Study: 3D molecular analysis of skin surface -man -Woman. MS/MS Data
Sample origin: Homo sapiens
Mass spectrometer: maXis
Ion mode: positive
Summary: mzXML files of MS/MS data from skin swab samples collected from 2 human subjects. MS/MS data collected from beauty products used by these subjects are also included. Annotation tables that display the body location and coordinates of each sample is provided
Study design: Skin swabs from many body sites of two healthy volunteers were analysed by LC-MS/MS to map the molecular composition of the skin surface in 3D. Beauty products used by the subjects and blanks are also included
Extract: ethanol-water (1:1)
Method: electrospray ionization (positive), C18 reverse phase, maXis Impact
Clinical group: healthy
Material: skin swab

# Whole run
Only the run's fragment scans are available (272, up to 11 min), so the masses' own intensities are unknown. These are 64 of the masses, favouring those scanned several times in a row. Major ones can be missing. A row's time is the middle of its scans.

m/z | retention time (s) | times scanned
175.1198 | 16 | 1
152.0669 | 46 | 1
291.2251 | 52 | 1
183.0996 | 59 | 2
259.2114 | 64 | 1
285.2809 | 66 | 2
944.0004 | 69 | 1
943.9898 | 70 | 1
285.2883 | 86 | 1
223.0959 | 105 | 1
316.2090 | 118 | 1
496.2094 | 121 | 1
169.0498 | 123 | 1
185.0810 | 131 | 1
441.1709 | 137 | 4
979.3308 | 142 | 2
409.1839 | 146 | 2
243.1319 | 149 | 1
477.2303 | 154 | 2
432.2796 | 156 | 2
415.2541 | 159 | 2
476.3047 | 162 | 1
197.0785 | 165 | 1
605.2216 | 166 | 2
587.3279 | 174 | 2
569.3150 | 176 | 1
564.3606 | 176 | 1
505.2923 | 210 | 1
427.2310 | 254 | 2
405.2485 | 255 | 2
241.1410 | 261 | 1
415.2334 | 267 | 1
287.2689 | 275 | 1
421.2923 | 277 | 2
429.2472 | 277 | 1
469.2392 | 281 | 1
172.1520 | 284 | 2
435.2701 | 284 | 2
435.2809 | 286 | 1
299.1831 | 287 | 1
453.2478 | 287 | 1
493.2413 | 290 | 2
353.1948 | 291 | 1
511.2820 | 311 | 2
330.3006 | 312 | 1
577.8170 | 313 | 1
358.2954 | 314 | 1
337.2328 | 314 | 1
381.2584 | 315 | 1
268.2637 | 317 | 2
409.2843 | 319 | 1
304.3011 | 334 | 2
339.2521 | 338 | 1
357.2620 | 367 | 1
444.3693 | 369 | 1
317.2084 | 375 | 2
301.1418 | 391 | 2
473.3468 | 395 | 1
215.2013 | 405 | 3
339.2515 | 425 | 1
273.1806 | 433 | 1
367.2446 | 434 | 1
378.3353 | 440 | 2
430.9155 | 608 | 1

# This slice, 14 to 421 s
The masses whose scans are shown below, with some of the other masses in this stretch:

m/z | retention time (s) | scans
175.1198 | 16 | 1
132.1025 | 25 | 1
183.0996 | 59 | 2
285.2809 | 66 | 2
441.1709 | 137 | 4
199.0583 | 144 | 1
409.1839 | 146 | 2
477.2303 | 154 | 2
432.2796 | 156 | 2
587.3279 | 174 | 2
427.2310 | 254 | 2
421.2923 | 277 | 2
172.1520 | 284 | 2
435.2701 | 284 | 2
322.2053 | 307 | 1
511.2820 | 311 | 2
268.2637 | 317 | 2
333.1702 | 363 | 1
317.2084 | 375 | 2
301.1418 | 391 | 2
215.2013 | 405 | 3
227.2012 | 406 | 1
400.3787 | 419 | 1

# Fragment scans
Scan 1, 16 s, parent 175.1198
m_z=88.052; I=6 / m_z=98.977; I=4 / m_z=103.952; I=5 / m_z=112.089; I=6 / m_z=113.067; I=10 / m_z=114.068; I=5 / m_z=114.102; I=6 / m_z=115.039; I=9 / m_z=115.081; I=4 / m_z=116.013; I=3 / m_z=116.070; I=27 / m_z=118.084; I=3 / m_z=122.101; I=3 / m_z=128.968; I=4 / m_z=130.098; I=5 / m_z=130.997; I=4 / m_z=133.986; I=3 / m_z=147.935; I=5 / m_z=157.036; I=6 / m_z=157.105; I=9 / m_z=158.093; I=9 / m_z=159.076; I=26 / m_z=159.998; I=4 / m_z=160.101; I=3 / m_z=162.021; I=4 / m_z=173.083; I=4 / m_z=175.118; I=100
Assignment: [M+H]+ of C6H14N4O2; best candidate, uncertain: Arginine, NC(N)=NCCCC(N)C(=O)O.

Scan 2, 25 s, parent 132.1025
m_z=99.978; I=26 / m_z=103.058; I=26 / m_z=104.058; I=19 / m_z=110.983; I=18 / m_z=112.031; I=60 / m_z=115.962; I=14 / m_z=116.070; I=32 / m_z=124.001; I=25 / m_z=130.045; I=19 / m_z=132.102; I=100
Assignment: Ion formula probably C6H14NO2+. Much of the strong signal is not assigned to this ion.

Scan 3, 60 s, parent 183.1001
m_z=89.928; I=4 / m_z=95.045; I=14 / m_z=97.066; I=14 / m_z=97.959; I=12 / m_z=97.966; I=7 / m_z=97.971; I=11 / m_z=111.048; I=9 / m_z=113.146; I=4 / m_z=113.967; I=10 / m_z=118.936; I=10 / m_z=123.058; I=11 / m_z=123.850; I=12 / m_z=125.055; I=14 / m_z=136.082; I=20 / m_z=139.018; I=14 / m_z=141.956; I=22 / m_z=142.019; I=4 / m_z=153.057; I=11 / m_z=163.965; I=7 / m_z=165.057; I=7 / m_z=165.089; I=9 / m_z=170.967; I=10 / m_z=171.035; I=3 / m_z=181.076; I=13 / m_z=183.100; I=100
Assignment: Ion formula probably C10H15O3+. The call may need more than this one scan. Much of the strong signal is not assigned to this ion.

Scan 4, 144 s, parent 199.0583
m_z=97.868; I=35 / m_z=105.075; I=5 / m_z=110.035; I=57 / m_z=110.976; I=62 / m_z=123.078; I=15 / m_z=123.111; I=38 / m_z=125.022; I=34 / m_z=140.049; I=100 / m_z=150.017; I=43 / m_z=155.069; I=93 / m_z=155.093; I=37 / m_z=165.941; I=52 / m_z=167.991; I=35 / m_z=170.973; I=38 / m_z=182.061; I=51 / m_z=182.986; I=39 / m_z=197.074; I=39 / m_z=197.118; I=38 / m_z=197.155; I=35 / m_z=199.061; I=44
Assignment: Ion formula probably C9H11O5+. Much of the strong signal is not assigned to this ion.

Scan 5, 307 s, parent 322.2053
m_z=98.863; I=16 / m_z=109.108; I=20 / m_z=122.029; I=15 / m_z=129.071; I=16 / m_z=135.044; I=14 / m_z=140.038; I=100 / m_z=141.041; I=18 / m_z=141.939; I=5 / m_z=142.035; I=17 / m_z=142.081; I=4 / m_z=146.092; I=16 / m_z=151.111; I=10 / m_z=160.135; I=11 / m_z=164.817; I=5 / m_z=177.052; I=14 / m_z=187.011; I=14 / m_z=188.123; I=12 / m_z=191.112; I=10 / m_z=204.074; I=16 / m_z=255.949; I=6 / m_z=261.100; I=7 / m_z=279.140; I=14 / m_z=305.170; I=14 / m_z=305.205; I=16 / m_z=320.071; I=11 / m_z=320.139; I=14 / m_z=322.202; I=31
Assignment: Ion formula probably C15H32NO4S+.

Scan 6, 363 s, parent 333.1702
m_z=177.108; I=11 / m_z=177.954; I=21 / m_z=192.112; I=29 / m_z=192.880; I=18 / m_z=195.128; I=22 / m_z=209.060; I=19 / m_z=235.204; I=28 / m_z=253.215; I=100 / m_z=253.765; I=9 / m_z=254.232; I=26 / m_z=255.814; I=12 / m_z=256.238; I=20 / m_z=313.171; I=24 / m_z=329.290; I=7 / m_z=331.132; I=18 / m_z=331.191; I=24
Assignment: [M+Na]+ of C14H30O5S; probably C12-ae1s (tentative), CCCCCCCCCCCCOCCOS(=O)(=O)O or a near isomer.

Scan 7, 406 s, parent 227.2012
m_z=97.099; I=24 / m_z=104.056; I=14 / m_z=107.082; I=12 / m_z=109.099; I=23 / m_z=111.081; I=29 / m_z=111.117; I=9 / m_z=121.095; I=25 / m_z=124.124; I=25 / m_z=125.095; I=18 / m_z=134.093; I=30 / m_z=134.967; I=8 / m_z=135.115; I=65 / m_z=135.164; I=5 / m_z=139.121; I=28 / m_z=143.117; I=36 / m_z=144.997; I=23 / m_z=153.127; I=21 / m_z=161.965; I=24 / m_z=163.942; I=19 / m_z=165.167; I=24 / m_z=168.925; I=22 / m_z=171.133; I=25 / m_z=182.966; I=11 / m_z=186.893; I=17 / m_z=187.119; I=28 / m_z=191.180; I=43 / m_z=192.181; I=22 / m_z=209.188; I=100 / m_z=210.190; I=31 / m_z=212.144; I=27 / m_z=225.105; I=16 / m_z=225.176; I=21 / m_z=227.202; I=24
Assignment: The ion is C14H27O2+. Much of the strong signal is not assigned to this ion.

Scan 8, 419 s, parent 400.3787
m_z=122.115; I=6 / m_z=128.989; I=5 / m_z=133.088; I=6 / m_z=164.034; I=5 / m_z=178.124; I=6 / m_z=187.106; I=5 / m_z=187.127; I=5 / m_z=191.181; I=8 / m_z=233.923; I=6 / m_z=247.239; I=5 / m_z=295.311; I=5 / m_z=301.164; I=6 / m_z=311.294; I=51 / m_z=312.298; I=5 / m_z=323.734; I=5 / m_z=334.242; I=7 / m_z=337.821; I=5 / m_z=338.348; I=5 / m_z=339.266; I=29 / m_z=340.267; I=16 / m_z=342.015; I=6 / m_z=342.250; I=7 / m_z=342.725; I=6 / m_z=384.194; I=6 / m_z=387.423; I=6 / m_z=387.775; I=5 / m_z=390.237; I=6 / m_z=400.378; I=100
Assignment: Ion formula probably C24H50NO3+.

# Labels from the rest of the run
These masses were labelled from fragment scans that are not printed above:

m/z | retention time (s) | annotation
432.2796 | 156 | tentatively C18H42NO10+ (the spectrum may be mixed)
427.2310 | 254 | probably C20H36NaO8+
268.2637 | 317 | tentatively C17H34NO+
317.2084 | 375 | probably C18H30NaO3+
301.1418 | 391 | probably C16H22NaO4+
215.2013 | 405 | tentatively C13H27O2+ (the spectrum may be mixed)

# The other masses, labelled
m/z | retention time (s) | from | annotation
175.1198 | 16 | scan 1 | tentatively Arginine, C6H14N4O2 [M+H]+
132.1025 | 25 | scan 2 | tentatively C6H14NO2+ (the spectrum may be mixed)
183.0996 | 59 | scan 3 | tentatively C10H15O3+ (the spectrum may be mixed)
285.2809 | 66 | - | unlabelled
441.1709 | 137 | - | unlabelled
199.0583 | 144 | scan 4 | tentatively C9H11O5+ (the spectrum may be mixed)
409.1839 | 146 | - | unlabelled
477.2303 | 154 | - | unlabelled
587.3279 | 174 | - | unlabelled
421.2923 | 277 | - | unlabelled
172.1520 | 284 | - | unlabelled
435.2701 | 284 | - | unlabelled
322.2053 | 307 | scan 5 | tentatively C15H32NO4S+
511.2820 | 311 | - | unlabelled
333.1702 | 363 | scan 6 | likely C12-ae1s (tentative) or an isomer, C14H30O5S [M+Na]+, usually a lab contaminant
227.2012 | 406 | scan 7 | probably C14H27O2+ (the spectrum may be mixed)
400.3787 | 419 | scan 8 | tentatively C24H50NO3+